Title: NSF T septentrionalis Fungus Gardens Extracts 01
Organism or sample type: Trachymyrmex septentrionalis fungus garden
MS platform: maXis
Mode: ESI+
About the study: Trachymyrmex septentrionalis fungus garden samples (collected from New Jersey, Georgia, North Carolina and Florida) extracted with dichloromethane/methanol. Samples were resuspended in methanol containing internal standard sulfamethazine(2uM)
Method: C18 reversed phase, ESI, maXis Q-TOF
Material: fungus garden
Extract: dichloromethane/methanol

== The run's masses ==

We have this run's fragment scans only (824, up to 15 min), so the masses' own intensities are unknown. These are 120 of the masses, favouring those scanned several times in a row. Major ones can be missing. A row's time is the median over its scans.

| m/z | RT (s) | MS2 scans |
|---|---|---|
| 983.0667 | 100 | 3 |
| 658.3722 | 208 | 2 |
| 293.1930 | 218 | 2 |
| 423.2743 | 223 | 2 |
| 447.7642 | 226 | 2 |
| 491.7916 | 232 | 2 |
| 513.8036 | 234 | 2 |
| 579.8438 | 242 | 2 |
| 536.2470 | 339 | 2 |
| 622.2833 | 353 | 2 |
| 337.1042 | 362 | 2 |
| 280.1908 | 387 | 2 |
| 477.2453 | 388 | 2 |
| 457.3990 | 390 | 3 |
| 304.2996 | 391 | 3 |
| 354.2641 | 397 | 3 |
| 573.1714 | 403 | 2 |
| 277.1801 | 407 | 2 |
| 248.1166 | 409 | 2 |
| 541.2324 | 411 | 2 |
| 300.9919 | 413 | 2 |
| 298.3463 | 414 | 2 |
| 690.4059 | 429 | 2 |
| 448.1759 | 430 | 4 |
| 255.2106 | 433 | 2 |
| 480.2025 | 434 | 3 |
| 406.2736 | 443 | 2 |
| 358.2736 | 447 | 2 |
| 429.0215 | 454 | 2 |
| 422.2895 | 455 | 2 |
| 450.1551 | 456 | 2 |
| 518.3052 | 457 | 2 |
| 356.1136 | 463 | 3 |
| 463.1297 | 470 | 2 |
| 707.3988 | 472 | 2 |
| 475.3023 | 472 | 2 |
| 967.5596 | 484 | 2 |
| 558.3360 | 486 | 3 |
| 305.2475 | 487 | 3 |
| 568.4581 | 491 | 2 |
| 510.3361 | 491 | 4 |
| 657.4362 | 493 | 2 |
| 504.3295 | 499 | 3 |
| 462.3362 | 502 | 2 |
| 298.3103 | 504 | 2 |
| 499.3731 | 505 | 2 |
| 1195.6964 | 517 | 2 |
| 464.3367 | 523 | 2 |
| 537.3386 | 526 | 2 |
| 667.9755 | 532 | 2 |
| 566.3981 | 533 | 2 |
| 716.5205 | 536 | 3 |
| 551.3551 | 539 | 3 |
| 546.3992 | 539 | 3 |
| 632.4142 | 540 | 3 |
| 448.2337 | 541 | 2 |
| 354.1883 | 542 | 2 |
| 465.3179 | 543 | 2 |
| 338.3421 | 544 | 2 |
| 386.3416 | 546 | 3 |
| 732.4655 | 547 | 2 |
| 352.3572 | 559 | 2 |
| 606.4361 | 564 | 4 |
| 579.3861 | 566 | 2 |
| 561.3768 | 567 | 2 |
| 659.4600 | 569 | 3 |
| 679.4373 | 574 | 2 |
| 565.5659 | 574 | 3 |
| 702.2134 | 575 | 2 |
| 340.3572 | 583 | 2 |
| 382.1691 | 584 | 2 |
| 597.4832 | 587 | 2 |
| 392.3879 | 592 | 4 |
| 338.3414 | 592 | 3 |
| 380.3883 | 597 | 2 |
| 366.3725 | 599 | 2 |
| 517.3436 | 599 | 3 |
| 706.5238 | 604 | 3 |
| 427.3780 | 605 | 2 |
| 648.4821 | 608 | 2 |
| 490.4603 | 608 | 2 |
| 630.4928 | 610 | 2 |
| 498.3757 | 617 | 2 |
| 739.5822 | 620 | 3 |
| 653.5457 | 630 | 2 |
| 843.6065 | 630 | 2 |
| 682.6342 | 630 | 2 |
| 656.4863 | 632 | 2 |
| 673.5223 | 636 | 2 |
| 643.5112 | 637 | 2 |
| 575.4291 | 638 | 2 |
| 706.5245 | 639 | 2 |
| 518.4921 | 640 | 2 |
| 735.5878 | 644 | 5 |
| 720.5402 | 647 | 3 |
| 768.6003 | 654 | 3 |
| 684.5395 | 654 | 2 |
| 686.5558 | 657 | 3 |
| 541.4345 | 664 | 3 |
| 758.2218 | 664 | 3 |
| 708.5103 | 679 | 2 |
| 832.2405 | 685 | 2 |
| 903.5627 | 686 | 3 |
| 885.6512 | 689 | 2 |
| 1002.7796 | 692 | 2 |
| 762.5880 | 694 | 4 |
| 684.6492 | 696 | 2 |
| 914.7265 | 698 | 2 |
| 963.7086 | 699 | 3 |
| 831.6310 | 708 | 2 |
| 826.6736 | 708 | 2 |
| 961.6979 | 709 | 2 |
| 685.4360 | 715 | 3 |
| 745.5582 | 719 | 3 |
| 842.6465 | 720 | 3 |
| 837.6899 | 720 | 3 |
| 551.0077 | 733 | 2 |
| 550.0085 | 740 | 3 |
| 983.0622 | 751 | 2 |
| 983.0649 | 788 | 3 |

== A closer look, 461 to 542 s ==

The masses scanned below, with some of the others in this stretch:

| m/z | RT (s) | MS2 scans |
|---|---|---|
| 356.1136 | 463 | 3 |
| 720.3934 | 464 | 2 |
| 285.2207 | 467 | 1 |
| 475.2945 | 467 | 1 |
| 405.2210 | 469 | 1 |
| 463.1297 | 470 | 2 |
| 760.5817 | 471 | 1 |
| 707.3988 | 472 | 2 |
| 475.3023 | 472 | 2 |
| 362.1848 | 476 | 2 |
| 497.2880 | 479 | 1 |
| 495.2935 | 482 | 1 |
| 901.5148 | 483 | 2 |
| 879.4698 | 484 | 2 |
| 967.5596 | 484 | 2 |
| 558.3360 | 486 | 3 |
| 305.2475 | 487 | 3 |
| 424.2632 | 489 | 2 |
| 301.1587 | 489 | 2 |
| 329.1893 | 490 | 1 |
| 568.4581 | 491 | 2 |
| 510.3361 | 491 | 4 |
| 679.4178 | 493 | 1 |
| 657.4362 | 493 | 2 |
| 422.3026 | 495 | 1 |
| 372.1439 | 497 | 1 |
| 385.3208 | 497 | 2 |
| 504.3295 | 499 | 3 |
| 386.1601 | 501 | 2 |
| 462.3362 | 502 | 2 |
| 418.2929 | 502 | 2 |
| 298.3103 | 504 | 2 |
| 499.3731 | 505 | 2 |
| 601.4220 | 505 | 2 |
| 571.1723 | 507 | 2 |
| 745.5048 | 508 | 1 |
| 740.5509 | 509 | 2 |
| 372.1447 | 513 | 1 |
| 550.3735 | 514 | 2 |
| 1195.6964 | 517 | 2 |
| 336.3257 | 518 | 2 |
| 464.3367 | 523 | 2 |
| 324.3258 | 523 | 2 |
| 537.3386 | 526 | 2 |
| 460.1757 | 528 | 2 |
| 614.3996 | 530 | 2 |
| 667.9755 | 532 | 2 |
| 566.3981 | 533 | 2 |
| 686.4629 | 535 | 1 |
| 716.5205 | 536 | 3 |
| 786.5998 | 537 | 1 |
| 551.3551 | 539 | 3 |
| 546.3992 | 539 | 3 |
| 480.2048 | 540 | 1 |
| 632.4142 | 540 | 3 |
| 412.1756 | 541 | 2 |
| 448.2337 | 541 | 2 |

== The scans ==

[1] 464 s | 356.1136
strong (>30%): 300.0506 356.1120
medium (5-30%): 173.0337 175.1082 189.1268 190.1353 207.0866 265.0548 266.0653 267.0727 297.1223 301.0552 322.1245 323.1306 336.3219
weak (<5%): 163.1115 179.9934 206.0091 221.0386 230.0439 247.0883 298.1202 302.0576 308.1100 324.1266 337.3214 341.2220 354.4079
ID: C20H22NOS2+; most likely C20H21NOS2 as [M+H]+. No structure assigned. Confidence 0.84.
Peaks: 163.1115 C11H15O+ | 179.9934 C8H6NS2+ | 189.1268 C13H17O+ | 190.1353 C13H18O+• | 206.0091 C10H8NS2+ | 265.0548 C16H11NOS+• | 266.0653 C13H16NOS2+ (loss of C7H6) | 300.0506 C16H14NOS2+ (loss of C4H8) | 308.1100 C19H18NOS+ (loss of CH4S) | 322.1245 C20H20NOS+ (loss of H2S) | 356.1120 C20H22NOS2+ precursor

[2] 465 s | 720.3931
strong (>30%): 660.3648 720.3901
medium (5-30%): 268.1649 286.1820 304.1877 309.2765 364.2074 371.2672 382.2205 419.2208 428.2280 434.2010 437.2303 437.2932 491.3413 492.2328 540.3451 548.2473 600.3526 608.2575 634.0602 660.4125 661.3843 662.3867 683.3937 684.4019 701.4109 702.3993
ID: Best ion formula, uncertain: C37H55N5NaO8+.

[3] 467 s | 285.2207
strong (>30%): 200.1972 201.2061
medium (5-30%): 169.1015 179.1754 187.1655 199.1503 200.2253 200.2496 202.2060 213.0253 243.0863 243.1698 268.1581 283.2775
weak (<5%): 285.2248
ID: The ion is C20H29O+. This scan alone may not settle the call. Some main peaks are unassigned, so the spectrum may be mixed.

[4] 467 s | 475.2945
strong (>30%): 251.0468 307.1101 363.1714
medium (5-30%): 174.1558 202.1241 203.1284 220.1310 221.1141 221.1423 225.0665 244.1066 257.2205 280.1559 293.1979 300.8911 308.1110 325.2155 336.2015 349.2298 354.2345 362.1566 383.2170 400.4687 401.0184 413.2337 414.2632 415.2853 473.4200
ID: Best ion formula, uncertain: C28H44O4P+. This scan alone may not settle the call.

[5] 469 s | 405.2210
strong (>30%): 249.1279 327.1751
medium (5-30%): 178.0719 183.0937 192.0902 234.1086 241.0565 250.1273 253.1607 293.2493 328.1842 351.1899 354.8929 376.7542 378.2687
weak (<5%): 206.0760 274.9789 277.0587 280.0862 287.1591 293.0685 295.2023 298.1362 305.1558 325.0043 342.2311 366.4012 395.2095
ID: Best ion formula, uncertain: C30H29O+. This scan alone may not settle the call. Confidence 0.73.
Peaks: 249.1279 C18H17O+ | 327.1751 C24H23O+ (loss of C6H6)

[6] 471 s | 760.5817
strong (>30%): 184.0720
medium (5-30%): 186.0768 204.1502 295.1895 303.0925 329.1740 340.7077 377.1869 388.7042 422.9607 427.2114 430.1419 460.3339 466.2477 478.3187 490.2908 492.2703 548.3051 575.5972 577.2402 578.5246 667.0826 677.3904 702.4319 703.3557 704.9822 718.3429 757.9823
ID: Level 3: PC 34:1 | C42H82NO8P | [M+H]+.
Peaks: 295.1895 C17H27O4+ | 329.1740 C20H25O4+ | 377.1869 C21H30O4P+ | 490.2908 C24H45NO7P+ | 492.2703 C23H43NO8P+ | 578.5246 C33H73NO4P+

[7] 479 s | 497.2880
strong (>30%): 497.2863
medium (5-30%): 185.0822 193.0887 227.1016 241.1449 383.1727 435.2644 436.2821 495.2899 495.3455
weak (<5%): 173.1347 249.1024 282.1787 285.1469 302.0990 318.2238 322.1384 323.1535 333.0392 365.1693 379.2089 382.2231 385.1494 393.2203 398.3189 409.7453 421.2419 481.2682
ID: Best ion formula, uncertain: C28H42NaO6+. Another ion of the same compound would help confirm this.

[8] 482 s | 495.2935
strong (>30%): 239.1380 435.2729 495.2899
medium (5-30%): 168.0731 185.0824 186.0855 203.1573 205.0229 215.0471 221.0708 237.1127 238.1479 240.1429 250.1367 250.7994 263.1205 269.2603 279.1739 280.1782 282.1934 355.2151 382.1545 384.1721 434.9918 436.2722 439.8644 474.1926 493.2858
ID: Losses from the precursor: C2H4O2 to 435.2729. No confident formula. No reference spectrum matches.

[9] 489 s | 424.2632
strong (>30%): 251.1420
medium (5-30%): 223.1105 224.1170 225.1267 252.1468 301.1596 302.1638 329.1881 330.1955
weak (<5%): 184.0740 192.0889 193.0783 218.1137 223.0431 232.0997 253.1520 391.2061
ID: C30H34NO+; most likely C30H30O as [M+NH4]+. No structure assigned. Confidence 0.94.
Structure candidates for C30H30O [M+NH4]+, most likely first: 2,4,6-tris(1-phenylethyl)phenol, CC(c1ccccc1)c1cc(C(C)c2ccccc2)c(O)c(C(C)c2ccccc2)c1 (29%) | 2,3,6-tris(1-phenylethyl)phenol, CC(c1ccccc1)c1ccc(C(C)c2ccccc2)c(C(C)c2ccccc2)c1O (8%) | 2,4,5-tris(1-phenylethyl)phenol, CC(c1ccccc1)c1cc(C(C)c2ccccc2)c(C(C)c2ccccc2)cc1O (7%) | something else (56%)
Peaks: 223.1105 C16H15O+ | 225.1267 C16H17O+ | 251.1420 C18H19O+ | 301.1596 C22H21O+ | 329.1881 C24H25O+ (loss of C6H9N)

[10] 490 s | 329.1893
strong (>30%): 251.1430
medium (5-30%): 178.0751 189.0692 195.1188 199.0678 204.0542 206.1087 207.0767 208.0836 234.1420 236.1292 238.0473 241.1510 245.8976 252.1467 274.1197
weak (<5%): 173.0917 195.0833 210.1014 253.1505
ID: Losses from the precursor: C6H6 to 251.1430. Ranked ion formulas (unconfirmed): C24H25O+, score 0.10. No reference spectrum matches.

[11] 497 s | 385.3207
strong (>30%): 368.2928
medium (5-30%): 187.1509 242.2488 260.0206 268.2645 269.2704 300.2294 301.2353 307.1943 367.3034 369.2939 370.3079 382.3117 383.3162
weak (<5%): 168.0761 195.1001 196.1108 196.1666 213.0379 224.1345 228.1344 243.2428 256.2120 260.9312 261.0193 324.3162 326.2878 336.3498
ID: C25H41N2O+; most likely C25H40N2O as [M+H]+. No structure assigned. Confidence 0.77.
Peaks: 243.2428 C14H31N2O+ | 268.2645 C17H34NO+ | 368.2928 C25H38NO+ (loss of NH3)

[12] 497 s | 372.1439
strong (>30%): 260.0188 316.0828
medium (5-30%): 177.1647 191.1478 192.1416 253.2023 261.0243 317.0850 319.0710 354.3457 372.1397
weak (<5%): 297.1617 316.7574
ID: C21H26NOS2+; most likely C21H25NOS2 as [M+H]+. No structure assigned. Confidence 0.90.
Structure candidates for C21H25NOS2 [M+H]+, most likely first: CC(C)(C)c1cc(Sc2nc3ccccc3s2)cc(C(C)(C)C)c1O (in silico) (19%) | CC(C)(C)c1cc(Sc2nc3ccccc3s2)c(O)c(C(C)(C)C)c1 (in silico) (4%) | something else (77%)
Peaks: 260.0188 C13H10NOS2+ | 316.0828 C17H18NOS2+ (loss of C4H8)

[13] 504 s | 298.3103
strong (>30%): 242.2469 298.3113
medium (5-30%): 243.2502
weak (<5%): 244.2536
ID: The ion is C19H40NO+. Confidence 1.00.
Peaks: 242.2469 C15H32NO+ (loss of C4H8) | 298.3113 C19H40NO+ precursor

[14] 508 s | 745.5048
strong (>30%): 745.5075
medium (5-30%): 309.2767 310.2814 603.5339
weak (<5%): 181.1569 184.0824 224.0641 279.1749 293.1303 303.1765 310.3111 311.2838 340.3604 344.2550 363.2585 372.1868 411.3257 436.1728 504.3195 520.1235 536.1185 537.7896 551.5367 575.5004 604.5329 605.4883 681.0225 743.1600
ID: Best ion formula, uncertain: C38H74NaO12+. Another ion of the same compound would help confirm this.

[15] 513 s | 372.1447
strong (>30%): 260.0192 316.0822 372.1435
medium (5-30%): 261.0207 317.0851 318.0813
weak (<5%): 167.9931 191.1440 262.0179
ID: C21H26NOS2+; most likely C21H25NOS2 as [M+H]+. No structure assigned. Confidence 0.93. Class: Benzothiazoles.
Structure candidates for C21H25NOS2 [M+H]+, most likely first: CC(C)(C)c1cc(Sc2nc3ccccc3s2)cc(C(C)(C)C)c1O (in silico) (19%) | CC(C)(C)c1cc(Sc2nc3ccccc3s2)c(O)c(C(C)(C)C)c1 (in silico) (4%) | something else (77%)
Peaks: 260.0192 C13H10NOS2+ | 316.0822 C17H18NOS2+ (loss of C4H8) | 372.1435 C21H26NOS2+ precursor

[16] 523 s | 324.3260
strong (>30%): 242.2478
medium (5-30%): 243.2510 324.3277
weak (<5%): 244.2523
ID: C21H42NO+; most likely C21H41NO as [M+H]+. No structure assigned. Confidence 0.96.
Structure candidates for C21H41NO [M+H]+, most likely first: CCCCCCCCCCCCCCC(=O)NC1CCCCC1 (in silico) (10%) | something else (90%)
Peaks: 242.2478 C15H32NO+ (loss of C6H10) | 324.3277 C21H42NO+ precursor

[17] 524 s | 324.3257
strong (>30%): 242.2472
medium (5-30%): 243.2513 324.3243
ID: C21H42NO+; most likely C21H41NO as [M+H]+. No structure assigned. Confidence 0.99.
Structure candidates for C21H41NO [M+H]+, most likely first: CCCCCCCCCCCCCCC(=O)NC1CCCCC1 (in silico) (23%) | something else (77%)
Peaks: 242.2472 C15H32NO+ (loss of C6H10) | 324.3243 C21H42NO+ precursor

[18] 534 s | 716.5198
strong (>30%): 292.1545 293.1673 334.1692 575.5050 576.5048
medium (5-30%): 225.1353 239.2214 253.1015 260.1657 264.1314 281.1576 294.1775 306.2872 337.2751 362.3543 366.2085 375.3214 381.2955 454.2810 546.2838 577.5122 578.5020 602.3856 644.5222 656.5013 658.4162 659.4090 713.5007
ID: PE 34:2, C39H74NO8P, [M+H]+; phosphatidylethanolamine by its class-specific fragments.
Peaks: 253.1015 C20H13+ | 292.1545 C16H22NO4+ | 334.1692 C19H27O3P+• | 575.5050 C37H67O4+ | 656.5013 C37H71NO6P+ (loss of C2H4O2)

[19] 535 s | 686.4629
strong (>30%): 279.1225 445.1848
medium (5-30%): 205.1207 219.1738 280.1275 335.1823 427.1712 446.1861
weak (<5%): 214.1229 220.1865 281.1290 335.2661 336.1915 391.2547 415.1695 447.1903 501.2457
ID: C40H64NO8+; most likely C40H60O8 as [M+NH4]+. No structure assigned. Confidence 0.90. Class: Benzene and substituted derivatives.
Structure candidates for C40H60O8 [M+NH4]+, most likely first: CC(COC=O)(COC(=O)CCc1cc(C(C)(C)C)c(O)c(C(C)(C)C)c1)COC(=O)CCc1cc(C(C)(C)C)c(O)c(C(C)(C)C)c1 (8%) | CC(C)(C)c1cc(CCC(=O)OCC2(COC(=O)CCc3cc(C(C)(C)C)c(O)c(C(C)(C)C)c3)COCOC2)cc(C(C)(C)C)c1O (in silico) (4%) | something else (88%)
Peaks: 219.1738 C15H23O+ | 279.1225 C15H19O5+ | 445.1848 C24H29O8+

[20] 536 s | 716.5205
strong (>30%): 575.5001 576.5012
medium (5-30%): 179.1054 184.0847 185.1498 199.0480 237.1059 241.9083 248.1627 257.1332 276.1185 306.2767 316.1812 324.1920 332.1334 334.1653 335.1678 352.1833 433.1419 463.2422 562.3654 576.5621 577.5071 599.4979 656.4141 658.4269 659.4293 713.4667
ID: Level 3: PE 34:2 | C39H74NO8P | [M+H]+.
Peaks: 257.1332 C20H17+ | 324.1920 C14H31NO5P+ | 334.1653 C18H24NO5+ | 575.5001 C37H67O4+

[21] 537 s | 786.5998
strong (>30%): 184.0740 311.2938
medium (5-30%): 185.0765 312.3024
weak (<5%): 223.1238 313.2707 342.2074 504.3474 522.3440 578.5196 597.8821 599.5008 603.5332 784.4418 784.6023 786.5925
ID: [M+H]+ of PC 36:2, C44H84NO8P (rule-based lipid annotation).
Peaks: 184.0740 C5H15NO4P+ | 311.2938 C20H39O2+ | 603.5332 C39H71O4+ | 786.5925 C44H85NO8P+ precursor

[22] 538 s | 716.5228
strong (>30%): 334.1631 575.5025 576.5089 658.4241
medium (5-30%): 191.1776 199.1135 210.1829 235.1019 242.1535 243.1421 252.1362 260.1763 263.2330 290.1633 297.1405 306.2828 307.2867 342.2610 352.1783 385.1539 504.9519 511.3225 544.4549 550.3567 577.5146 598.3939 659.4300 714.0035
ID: PE 34:2, C39H74NO8P, [M+H]+; phosphatidylethanolamine by its class-specific fragments. Sum composition; the individual chains are not resolved.
Peaks: 242.1535 C16H20NO+ | 252.1362 C10H23NO4P+ | 575.5025 C37H67O4+ | 576.5089 C33H71NO4P+

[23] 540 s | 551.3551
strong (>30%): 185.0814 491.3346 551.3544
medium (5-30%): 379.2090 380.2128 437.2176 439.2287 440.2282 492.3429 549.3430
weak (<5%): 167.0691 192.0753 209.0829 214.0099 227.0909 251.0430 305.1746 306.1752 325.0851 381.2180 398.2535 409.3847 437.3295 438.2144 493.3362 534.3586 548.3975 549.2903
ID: C29H52NaO8+; most likely C29H52O8 as [M+Na]+. No structure assigned. Confidence 0.96.
Peaks: 185.0814 C9H13O4+ | 227.0909 C11H15O5+ | 379.2090 C19H32NaO6+ | 439.2287 C21H36NaO8+ | 491.3346 C27H48NaO6+ (loss of C2H4O2) | 551.3544 C29H52NaO8+ precursor

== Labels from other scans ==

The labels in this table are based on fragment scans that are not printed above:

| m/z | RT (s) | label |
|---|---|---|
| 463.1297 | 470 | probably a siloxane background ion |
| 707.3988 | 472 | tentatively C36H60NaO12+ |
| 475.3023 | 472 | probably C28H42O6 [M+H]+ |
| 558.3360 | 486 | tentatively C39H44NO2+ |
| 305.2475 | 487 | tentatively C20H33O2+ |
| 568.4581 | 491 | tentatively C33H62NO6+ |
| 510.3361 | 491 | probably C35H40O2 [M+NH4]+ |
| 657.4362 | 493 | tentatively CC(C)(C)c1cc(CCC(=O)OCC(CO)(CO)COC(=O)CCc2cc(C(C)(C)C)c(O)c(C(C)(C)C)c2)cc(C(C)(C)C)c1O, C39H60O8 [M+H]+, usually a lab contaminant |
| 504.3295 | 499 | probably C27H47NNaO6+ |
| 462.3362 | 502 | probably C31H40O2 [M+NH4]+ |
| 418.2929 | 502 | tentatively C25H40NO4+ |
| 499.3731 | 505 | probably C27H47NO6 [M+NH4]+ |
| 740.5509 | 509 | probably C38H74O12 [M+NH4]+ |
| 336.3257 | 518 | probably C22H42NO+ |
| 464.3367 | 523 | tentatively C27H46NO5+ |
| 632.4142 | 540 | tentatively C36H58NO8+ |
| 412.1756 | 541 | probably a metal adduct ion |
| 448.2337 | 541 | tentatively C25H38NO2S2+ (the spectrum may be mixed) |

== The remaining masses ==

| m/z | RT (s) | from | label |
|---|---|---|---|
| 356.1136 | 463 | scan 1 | probably C20H21NOS2 [M+H]+ |
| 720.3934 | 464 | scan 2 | tentatively C37H55N5NaO8+ |
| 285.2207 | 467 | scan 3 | probably C20H29O+ (the spectrum may be mixed) |
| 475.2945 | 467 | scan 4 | tentatively C28H44O4P+ |
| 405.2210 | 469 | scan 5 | tentatively C30H29O+ |
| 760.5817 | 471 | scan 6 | PC 34:1, C42H82NO8P [M+H]+ |
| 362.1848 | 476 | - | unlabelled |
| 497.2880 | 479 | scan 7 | tentatively C28H42NaO6+ |
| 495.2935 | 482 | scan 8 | unlabelled |
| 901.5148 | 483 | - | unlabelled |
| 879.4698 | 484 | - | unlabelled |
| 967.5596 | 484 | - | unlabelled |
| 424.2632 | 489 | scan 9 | probably C30H30O [M+NH4]+ |
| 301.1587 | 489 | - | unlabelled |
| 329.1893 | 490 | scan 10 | unlabelled |
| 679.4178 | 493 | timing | probably [M+Na]+ of the molecule that gives 657.4362 (C39H60O8), usually a lab contaminant |
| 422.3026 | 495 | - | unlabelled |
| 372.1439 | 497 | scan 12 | probably C21H25NOS2 [M+H]+ |
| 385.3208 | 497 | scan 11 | probably C25H40N2O [M+H]+ |
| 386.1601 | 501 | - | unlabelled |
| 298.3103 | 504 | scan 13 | C19H40NO+ |
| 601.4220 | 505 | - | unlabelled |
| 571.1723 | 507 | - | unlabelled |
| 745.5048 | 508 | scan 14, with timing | probably [M+Na]+ of the molecule that gives 740.5509 (C38H74O12) |
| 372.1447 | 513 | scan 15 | probably C21H25NOS2 [M+H]+ |
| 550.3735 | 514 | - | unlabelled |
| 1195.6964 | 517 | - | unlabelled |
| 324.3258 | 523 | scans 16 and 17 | probably C21H41NO [M+H]+ |
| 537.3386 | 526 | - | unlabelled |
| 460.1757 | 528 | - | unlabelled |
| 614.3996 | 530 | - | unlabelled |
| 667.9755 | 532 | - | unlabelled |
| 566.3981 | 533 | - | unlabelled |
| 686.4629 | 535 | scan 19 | probably C40H60O8 [M+NH4]+ |
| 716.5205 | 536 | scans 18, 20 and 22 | PE 34:2, C39H74NO8P [M+H]+ |
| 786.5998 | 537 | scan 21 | PC 36:2, C44H84NO8P [M+H]+ |
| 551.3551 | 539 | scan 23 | probably C29H52O8 [M+Na]+ |
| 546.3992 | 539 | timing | probably [M+NH4]+ of the molecule that gives 551.3551 (C29H52O8) |
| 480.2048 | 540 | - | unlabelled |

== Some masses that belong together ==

- At 493 s, 2 masses probably come from one molecule, tentatively CC(C)(C)c1cc(CCC(=O)OCC(CO)(CO)COC(=O)CCc2cc(C(C)(C)C)c(O)c(C(C)(C)C)c2)cc(C(C)(C)C)c1O (C39H60O8), usually a lab contaminant: 657.4362 [M+H]+ and 679.4178 [M+Na]+.
- At 509 s, 2 masses probably come from one molecule, C38H74O12: 740.5509 [M+NH4]+ and 745.5048 [M+Na]+.
- At 539 s, 2 masses probably come from one molecule, C29H52O8: 551.3551 [M+Na]+ and 546.3992 [M+NH4]+.